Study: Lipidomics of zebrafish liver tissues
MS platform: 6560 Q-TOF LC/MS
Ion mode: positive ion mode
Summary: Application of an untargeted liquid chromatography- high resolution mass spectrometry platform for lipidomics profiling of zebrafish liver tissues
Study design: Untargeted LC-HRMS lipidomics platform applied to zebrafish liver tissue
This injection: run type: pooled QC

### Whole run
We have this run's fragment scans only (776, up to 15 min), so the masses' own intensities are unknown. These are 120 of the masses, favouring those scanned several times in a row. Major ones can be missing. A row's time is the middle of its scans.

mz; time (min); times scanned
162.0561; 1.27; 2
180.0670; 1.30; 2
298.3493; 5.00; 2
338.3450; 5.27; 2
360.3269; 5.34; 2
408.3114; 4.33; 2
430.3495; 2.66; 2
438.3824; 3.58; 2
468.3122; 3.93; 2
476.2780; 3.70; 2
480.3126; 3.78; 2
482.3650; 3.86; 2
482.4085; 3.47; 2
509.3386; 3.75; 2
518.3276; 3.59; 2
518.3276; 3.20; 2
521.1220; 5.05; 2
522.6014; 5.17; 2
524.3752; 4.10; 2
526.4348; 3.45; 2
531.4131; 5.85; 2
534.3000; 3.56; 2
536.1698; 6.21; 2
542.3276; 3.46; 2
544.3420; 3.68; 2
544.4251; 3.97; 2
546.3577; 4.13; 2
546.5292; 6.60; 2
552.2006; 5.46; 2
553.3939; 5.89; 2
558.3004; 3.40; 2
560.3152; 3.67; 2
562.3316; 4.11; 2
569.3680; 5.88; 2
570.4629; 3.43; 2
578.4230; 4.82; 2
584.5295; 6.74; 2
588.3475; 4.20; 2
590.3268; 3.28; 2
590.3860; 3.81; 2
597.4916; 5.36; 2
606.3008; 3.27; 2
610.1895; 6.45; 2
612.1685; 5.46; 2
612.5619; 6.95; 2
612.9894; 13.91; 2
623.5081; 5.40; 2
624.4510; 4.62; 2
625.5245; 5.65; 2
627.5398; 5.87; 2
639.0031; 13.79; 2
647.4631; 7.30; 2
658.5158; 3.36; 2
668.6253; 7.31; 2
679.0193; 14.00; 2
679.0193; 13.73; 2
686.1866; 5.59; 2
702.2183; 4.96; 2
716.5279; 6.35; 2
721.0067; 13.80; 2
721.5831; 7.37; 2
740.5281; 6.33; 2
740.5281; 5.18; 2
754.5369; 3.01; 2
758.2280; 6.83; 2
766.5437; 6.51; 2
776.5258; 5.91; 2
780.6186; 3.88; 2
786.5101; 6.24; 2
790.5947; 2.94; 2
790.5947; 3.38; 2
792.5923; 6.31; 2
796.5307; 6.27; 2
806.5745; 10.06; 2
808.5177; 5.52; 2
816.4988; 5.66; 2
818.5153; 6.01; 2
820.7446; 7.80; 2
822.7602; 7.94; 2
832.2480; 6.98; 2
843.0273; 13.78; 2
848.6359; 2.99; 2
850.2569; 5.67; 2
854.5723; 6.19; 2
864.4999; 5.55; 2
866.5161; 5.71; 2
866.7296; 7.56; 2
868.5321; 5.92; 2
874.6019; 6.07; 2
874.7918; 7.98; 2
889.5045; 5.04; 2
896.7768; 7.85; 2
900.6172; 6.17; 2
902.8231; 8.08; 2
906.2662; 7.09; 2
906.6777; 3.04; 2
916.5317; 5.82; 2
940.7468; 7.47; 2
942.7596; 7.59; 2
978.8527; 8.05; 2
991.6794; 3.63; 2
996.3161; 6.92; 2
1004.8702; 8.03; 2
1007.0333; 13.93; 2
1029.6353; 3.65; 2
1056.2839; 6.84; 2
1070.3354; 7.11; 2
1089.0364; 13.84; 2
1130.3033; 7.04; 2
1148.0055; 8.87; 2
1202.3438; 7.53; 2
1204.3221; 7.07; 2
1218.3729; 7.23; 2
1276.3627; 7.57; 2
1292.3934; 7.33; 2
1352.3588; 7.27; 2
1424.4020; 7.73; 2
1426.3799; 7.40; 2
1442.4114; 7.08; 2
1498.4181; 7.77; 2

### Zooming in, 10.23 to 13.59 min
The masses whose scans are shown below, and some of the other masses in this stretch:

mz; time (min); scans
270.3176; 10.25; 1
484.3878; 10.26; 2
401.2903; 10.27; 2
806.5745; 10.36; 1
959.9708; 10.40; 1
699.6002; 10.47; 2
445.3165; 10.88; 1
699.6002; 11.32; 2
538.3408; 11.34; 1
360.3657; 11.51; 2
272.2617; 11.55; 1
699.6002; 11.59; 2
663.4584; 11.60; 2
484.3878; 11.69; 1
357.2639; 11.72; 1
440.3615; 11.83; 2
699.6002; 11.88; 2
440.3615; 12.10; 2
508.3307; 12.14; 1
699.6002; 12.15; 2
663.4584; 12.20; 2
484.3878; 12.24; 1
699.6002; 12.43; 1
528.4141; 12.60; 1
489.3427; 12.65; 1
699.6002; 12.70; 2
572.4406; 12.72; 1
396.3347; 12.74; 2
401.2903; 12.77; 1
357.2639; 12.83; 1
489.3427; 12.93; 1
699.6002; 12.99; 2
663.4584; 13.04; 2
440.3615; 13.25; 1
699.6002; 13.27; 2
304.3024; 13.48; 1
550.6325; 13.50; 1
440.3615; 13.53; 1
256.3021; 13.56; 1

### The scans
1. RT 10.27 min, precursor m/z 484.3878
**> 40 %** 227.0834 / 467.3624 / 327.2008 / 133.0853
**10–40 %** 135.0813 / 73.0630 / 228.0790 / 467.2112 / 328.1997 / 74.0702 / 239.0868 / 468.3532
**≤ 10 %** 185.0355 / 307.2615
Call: Ion formula C24H54NO8+; adduct and structure open. This scan alone may not settle the call.

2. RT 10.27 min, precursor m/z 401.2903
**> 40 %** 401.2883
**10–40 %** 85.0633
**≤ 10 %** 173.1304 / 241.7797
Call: Ion formula probably C20H42NaO6+. Another ion of the same compound would help confirm this.

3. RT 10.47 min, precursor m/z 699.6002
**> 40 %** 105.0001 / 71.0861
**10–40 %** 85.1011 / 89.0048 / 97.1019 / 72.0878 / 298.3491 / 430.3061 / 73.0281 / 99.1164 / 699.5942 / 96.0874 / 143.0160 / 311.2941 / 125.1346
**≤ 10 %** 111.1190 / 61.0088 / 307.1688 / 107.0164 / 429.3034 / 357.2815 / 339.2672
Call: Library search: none. No formula scored well. Low-mass fragments fit 99.1164 C7H15+, 97.1019 C7H13+, 85.1011 C6H13+, 73.0281 C3H5O2+, 71.0861 C5H11+.

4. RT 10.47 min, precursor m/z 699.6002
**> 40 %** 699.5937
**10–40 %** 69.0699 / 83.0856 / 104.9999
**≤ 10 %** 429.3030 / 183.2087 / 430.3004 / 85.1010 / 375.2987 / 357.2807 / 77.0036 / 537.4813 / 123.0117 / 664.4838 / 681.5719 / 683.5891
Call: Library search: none. No formula scored well. Low-mass fragments fit 85.1010 C6H13+, 83.0856 C6H11+, 69.0699 C5H9+.

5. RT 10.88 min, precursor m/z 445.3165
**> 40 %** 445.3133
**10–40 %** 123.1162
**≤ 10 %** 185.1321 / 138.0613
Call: C22H46NaO7+; most likely C22H46O7 as [M+Na]+. No structure assigned. Another ion of the same compound would help confirm this.

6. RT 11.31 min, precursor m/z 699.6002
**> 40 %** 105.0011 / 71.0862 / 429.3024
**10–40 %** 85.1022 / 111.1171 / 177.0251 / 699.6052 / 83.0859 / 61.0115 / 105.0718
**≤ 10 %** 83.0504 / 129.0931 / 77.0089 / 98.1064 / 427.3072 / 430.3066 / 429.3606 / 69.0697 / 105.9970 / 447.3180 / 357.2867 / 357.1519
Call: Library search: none. No formula scored well. Low-mass fragments fit 111.1171 C8H15+, 83.0859 C6H11+, 71.0862 C5H11+, 69.0697 C5H9+.

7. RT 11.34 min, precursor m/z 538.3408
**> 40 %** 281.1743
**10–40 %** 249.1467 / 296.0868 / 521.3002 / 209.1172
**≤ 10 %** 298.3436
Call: C29H48NO8+; most likely C29H44O8 as [M+NH4]+. No structure assigned. Likely class: Benzene and substituted derivatives. This scan alone may not settle the call.
Possible structures for C29H44O8 [M+NH4]+ (probability): COCC(C)OCC(O)COc1ccc(C(C)(C)c2ccc(OCC(O)COC(C)COC)cc2)cc1 (in silico) (15%) | not listed (85%)

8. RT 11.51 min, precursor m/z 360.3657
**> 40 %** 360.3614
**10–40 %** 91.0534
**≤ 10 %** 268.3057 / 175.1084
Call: [M]+ of C25H46N; a weak lead is Cetalkonium, CCCCCCCCCCCCCCCC[N+](C)(C)Cc1ccccc1 or something close to it.

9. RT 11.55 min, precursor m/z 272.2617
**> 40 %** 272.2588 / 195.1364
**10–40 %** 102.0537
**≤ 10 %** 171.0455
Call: Ion formula probably C16H34NO2+.

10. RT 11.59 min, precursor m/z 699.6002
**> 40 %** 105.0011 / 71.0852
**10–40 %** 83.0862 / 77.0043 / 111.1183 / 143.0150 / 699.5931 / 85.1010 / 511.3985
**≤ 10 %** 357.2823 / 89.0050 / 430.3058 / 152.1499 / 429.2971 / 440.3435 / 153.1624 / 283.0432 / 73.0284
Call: Ion formula probably C42H83O5S+.
Possible structures for C42H82O5S [M+H]+ (probability): octadecyl 3-(3-octadecoxy-3-oxopropyl)sulfinylpropanoate, CCCCCCCCCCCCCCCCCCOC(=O)CCS(=O)CCC(=O)OCCCCCCCCCCCCCCCCCC (8%) | CCCCCCCCCCCCCCCCCCOC(=O)CCSCCC(=O)OCCCCCCCCCCCCCCCCCCO (in silico) (4%) | CC(C)CCCCCCCCCCCCCCCOC(=O)CC[S+]([O-])CCC(=O)OCCCCCCCCCCCCCCCC(C)C (in silico) (4%) | not listed (84%)

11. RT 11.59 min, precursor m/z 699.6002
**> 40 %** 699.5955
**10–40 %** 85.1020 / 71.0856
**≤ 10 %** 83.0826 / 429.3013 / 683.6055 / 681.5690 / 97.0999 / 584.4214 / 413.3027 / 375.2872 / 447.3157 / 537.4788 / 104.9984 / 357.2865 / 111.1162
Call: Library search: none. No formula scored well. Low-mass fragments fit 111.1162 C8H15+, 85.1020 C6H13+, 71.0856 C5H11+.

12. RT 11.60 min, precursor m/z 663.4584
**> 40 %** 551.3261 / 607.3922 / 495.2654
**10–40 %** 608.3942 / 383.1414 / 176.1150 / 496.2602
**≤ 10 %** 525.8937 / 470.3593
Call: Assigned product ions: 607.3922 C38H56O4P+, 551.3261 C34H48O4P+, 495.2654 C30H40O4P+. [M+H]+ of C42H63O4P, probably Tris(2,4-di-tert-butylphenyl)phosphate, CC(C)(C)c1ccc(OP(=O)(Oc2ccc(C(C)(C)C)cc2C(C)(C)C)Oc2ccc(C(C)(C)C)cc2C(C)(C)C)c(C(C)(C)C)c1. Likely class: Organic phosphoric acids and derivatives.
Possible structures for C42H63O4P [M+H]+ (probability): Tris(2,4-di-tert-butylphenyl)phosphate, CC(C)(C)c1ccc(OP(=O)(Oc2ccc(C(C)(C)C)cc2C(C)(C)C)Oc2ccc(C(C)(C)C)cc2C(C)(C)C)c(C(C)(C)C)c1 (85%) | not listed (15%)

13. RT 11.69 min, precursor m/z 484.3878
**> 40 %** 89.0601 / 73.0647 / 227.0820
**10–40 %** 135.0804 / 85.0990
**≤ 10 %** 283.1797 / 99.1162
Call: C24H54NO8+; most likely C24H50O8 as [M+NH4]+. No structure assigned. This scan alone may not settle the call.
Possible structures for C24H50O8 [M+NH4]+ (probability): CCCCCCCCCCOCCOCCOCCOCCOCCOCCOCCO (42%) | CCCCCC(CCC)COCCOCCOCCOCCOCCOCCOCCO (6%) | CC(C)CCCCCCCOCCOCCOCCOCCOCCOCCOCCO (3%) | not listed (49%)

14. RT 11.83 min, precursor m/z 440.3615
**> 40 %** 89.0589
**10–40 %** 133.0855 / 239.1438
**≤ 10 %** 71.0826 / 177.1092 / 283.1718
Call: [M+NH4]+ of C22H46O7; a weak lead is CCCCCCCCCCOCCOCCOCCOCCOCCOCCO or something close to it. Likely class: Organooxygen compounds.

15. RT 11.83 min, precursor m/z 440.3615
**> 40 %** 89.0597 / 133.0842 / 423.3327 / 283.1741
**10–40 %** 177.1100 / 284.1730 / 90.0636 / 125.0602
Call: Peaks explained: 423.3327 C22H47O7+, 283.1741 C12H27O7+, 89.0597 C4H9O2+. [M+NH4]+ of C22H46O7; a weak lead is CCCCCCCCCCOCCOCCOCCOCCOCCOCCO or something close to it.
Possible structures for C22H46O7 [M+NH4]+ (probability): CCCCCCCCCCOCCOCCOCCOCCOCCOCCO (42%) | CCCCCCCCC(C)OCCOCCOCCOCCOCCOCCO (in silico) (5%) | CCCCCC(CCC)COCCOCCOCCOCCOCCOCCO (5%) | not listed (48%)

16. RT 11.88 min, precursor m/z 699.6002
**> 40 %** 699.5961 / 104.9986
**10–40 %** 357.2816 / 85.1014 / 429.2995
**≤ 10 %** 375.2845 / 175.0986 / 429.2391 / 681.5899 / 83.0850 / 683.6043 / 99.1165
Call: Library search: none. No formula scored well. Low-mass fragments fit 99.1165 C7H15+, 85.1014 C6H13+, 83.0850 C6H11+.

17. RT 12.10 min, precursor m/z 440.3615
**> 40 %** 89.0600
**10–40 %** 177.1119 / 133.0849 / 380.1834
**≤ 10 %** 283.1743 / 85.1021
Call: [M+NH4]+ of C22H46O7; a weak lead is CCCCCCCCCCOCCOCCOCCOCCOCCOCCO or something close to it.
Possible structures for C22H46O7 [M+NH4]+ (probability): CCCCCCCCCCOCCOCCOCCOCCOCCOCCO (26%) | CC(C)CCCCCCCOCCOCCOCCOCCOCCOCCO (6%) | not listed (68%)

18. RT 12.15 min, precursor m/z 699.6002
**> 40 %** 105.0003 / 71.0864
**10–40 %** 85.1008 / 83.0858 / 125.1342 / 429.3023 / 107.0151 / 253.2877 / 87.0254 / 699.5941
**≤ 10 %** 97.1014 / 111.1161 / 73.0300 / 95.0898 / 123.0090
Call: Ion formula probably C42H83O5S+.
Possible structures for C42H82O5S [M+H]+ (probability): octadecyl 3-(3-octadecoxy-3-oxopropyl)sulfinylpropanoate, CCCCCCCCCCCCCCCCCCOC(=O)CCS(=O)CCC(=O)OCCCCCCCCCCCCCCCCCC (9%) | CCCCCCCCCCCCCCCCCCOC(=O)CCSCCC(=O)OCCCCCCCCCCCCCCCCCCO (in silico) (4%) | CC(C)CCCCCCCCCCCCCCCOC(=O)CC[S+]([O-])CCC(=O)OCCCCCCCCCCCCCCCC(C)C (in silico) (4%) | not listed (83%)

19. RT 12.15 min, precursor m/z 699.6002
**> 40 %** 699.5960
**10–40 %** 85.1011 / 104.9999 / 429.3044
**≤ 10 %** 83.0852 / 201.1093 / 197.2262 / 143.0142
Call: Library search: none. No formula scored well. Low-mass fragments fit 85.1011 C6H13+, 83.0852 C6H11+.

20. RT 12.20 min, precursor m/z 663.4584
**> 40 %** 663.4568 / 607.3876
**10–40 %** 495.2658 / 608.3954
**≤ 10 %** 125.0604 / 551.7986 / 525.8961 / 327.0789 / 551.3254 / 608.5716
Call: Fragment formulas: 607.3876 C38H56O4P+, 495.2658 C30H40O4P+. [M+H]+ of C42H63O4P; best candidate, uncertain: Tris(2,4-di-tert-butylphenyl)phosphate, CC(C)(C)c1ccc(OP(=O)(Oc2ccc(C(C)(C)C)cc2C(C)(C)C)Oc2ccc(C(C)(C)C)cc2C(C)(C)C)c(C(C)(C)C)c1.
Possible structures for C42H63O4P [M+H]+ (probability): Tris(2,4-di-tert-butylphenyl)phosphate, CC(C)(C)c1ccc(OP(=O)(Oc2ccc(C(C)(C)C)cc2C(C)(C)C)Oc2ccc(C(C)(C)C)cc2C(C)(C)C)c(C(C)(C)C)c1 (58%) | tris(3,5-ditert-butylphenyl) phosphate, CC(C)(C)c1cc(OP(=O)(Oc2cc(C(C)(C)C)cc(C(C)(C)C)c2)Oc2cc(C(C)(C)C)cc(C(C)(C)C)c2)cc(C(C)(C)C)c1 (4%) | tris(2,5-ditert-butylphenyl) phosphate, CC(C)(C)c1ccc(C(C)(C)C)c(OP(=O)(Oc2cc(C(C)(C)C)ccc2C(C)(C)C)Oc2cc(C(C)(C)C)ccc2C(C)(C)C)c1 (3%) | not listed (35%)

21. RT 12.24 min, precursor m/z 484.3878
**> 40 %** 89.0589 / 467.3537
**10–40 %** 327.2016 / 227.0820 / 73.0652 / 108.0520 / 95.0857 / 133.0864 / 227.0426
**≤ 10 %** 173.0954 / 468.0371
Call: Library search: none. No formula scored well. Low-mass fragments fit 133.0864 C6H13O3+, 95.0857 C7H11+, 89.0589 C4H9O2+, 73.0652 C4H9O+. Commonly read as 133.0864 (polyethylene glycol unit), 89.0589 (polyethylene glycol unit), though other structures fit.

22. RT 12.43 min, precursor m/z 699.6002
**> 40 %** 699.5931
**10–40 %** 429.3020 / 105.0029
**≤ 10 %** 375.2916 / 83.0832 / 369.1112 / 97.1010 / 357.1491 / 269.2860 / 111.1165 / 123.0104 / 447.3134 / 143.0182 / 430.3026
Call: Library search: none. No formula scored well. Low-mass fragments fit 111.1165 C8H15+, 97.1010 C7H13+.

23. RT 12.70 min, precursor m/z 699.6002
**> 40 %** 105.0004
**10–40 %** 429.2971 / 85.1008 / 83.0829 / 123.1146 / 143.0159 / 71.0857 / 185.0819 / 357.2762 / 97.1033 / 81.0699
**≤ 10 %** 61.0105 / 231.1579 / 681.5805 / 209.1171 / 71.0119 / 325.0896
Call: C42H83O5S+; most likely C42H82O5S as [M+H]+. No structure assigned. This scan alone may not settle the call.
Possible structures for C42H82O5S [M+H]+ (probability): octadecyl 3-(3-octadecoxy-3-oxopropyl)sulfinylpropanoate, CCCCCCCCCCCCCCCCCCOC(=O)CCS(=O)CCC(=O)OCCCCCCCCCCCCCCCCCC (27%) | not listed (73%)

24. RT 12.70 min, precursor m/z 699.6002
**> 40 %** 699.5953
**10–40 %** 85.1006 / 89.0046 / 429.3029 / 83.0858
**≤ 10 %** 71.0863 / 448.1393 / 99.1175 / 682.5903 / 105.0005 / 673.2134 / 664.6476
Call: C42H83O5S+; most likely C42H82O5S as [M+H]+. No structure assigned. This scan alone may not settle the call.
Possible structures for C42H82O5S [M+H]+ (probability): octadecyl 3-(3-octadecoxy-3-oxopropyl)sulfinylpropanoate, CCCCCCCCCCCCCCCCCCOC(=O)CCS(=O)CCC(=O)OCCCCCCCCCCCCCCCCCC (27%) | not listed (73%)

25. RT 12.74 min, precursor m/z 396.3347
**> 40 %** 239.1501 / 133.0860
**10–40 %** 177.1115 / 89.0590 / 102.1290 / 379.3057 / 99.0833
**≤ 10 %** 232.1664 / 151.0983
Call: C20H46NO6+; most likely C20H42O6 as [M+NH4]+. No structure assigned.
Possible structures for C20H42O6 [M+NH4]+ (probability): 2-[2-[2-[2-(2-decoxyethoxy)ethoxy]ethoxy]ethoxy]ethanol, CCCCCCCCCCOCCOCCOCCOCCOCCO (55%) | CCCCC(C)CCCCOCCOCCOCCOCCOCCO (6%) | CCCCCC(CCC)COCCOCCOCCOCCOCCO (4%) | not listed (35%)

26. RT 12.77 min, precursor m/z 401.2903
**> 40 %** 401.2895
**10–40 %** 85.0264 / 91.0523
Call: C20H42NaO6+; most likely C20H42O6 as [M+Na]+. No structure assigned. Another ion of the same compound would help confirm this.

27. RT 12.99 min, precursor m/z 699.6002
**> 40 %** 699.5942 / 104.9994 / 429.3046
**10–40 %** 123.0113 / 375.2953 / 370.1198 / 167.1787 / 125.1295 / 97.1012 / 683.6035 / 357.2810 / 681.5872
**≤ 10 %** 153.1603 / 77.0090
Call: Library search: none. No formula scored well. Low-mass fragments fit 167.1787 C12H23+, 97.1012 C7H13+.

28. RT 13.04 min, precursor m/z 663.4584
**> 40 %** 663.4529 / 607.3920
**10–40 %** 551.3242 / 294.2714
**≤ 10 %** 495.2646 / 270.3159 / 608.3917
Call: Peaks explained: 607.3920 C38H56O4P+, 495.2646 C30H40O4P+. [M+H]+ of C42H63O4P; probably Tris(2,4-di-tert-butylphenyl)phosphate, CC(C)(C)c1ccc(OP(=O)(Oc2ccc(C(C)(C)C)cc2C(C)(C)C)Oc2ccc(C(C)(C)C)cc2C(C)(C)C)c(C(C)(C)C)c1 or a near isomer. Likely class: Organic phosphoric acids and derivatives.
Possible structures for C42H63O4P [M+H]+ (probability): Tris(2,4-di-tert-butylphenyl)phosphate, CC(C)(C)c1ccc(OP(=O)(Oc2ccc(C(C)(C)C)cc2C(C)(C)C)Oc2ccc(C(C)(C)C)cc2C(C)(C)C)c(C(C)(C)C)c1 (38%) | not listed (62%)

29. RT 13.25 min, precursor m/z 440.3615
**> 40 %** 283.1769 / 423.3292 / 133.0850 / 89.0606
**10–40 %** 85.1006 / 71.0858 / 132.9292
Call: Fragment formulas: 423.3292 C22H47O7+, 133.0850 C6H13O3+. Ion formula C22H50NO7+; adduct and structure open.

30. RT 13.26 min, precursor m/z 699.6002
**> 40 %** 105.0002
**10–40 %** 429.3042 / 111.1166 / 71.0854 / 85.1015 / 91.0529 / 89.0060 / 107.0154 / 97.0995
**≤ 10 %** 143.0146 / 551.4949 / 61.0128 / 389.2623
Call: Peaks explained: 429.3042 C24H45O4S+, 111.1166 C8H15+, 105.0002 C3H5O2S+, 71.0854 C5H11+. Ion formula probably C42H83O5S+.
Possible structures for C42H82O5S [M+H]+ (probability): octadecyl 3-(3-octadecoxy-3-oxopropyl)sulfinylpropanoate, CCCCCCCCCCCCCCCCCCOC(=O)CCS(=O)CCC(=O)OCCCCCCCCCCCCCCCCCC (23%) | CC(C)CCCCCCCCCCCCCCCOC(=O)CC[S+]([O-])CCC(=O)OCCCCCCCCCCCCCCCC(C)C (in silico) (3%) | not listed (74%)

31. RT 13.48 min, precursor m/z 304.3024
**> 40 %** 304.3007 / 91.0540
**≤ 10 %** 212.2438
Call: C21H38N+; most likely C21H38N as [M]+. No structure assigned. This scan alone may not settle the call.

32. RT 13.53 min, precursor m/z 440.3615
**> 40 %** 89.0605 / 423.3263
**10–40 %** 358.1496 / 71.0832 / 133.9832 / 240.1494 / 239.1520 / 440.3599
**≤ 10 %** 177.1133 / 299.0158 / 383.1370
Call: Ion formula probably C22H50NO7+.

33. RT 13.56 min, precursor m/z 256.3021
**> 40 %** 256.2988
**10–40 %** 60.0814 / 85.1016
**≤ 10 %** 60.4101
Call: Ion formula probably C17H38N+. This scan alone may not settle the call.

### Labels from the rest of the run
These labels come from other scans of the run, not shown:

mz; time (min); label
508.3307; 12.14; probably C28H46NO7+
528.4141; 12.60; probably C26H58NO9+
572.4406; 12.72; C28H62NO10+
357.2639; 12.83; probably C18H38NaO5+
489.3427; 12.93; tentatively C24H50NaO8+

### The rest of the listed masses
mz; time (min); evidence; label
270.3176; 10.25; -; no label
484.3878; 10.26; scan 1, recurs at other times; probably C24H54NO8+ (perhaps background, or a peak's tail)
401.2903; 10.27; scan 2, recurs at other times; tentatively C20H42NaO6+ (perhaps background, or a peak's tail)
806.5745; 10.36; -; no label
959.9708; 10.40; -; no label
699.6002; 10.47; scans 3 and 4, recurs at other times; no label (perhaps background, or a peak's tail)
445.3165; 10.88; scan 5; probably C22H46O7 [M+Na]+
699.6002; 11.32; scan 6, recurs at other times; no label (perhaps background, or a peak's tail)
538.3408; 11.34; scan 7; probably C29H44O8 [M+NH4]+
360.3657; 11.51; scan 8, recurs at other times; tentatively Cetalkonium or an isomer, C25H46N [M]+, usually a lab contaminant (perhaps background, or a peak's tail)
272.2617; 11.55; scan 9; tentatively C16H34NO2+
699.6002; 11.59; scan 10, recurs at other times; tentatively C42H83O5S+ (perhaps background, or a peak's tail)
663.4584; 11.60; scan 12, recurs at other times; likely Tris(2,4-di-tert-butylphenyl)phosphate, C42H63O4P [M+H]+, usually a lab contaminant (perhaps background, or a peak's tail)
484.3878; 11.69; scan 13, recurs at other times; probably C24H50O8 [M+NH4]+ (perhaps background, or a peak's tail)
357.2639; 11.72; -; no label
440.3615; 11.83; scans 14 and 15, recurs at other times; tentatively CCCCCCCCCCOCCOCCOCCOCCOCCOCCO or an isomer, C22H46O7 [M+NH4]+, usually a lab contaminant (perhaps background, or a peak's tail)
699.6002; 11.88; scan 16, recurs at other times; no label (perhaps background, or a peak's tail)
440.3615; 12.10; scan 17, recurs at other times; tentatively CCCCCCCCCCOCCOCCOCCOCCOCCOCCO or an isomer, C22H46O7 [M+NH4]+, usually a lab contaminant (perhaps background, or a peak's tail)
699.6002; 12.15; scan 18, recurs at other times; tentatively C42H83O5S+ (perhaps background, or a peak's tail)
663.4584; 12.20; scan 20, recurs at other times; tentatively Tris(2,4-di-tert-butylphenyl)phosphate, C42H63O4P [M+H]+, usually a lab contaminant (perhaps background, or a peak's tail)
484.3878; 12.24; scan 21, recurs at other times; no label (perhaps background, or a peak's tail)
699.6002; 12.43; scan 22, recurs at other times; no label (perhaps background, or a peak's tail)
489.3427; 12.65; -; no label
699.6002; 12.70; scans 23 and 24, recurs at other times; probably C42H82O5S [M+H]+ (perhaps background, or a peak's tail)
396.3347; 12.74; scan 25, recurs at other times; probably C20H42O6 [M+NH4]+ (perhaps background, or a peak's tail)
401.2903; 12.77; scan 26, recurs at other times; probably C20H42O6 [M+Na]+ (perhaps background, or a peak's tail)
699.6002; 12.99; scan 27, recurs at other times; no label (perhaps background, or a peak's tail)
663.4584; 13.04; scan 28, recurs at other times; likely Tris(2,4-di-tert-butylphenyl)phosphate or an isomer, C42H63O4P [M+H]+, usually a lab contaminant (perhaps background, or a peak's tail)
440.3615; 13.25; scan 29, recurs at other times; C22H50NO7+ (perhaps background, or a peak's tail)
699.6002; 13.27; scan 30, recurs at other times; tentatively C42H83O5S+ (perhaps background, or a peak's tail)
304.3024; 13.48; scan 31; probably C21H38N [M]+
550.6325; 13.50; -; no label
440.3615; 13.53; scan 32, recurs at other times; tentatively C22H50NO7+ (perhaps background, or a peak's tail)
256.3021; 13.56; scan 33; tentatively C17H38N+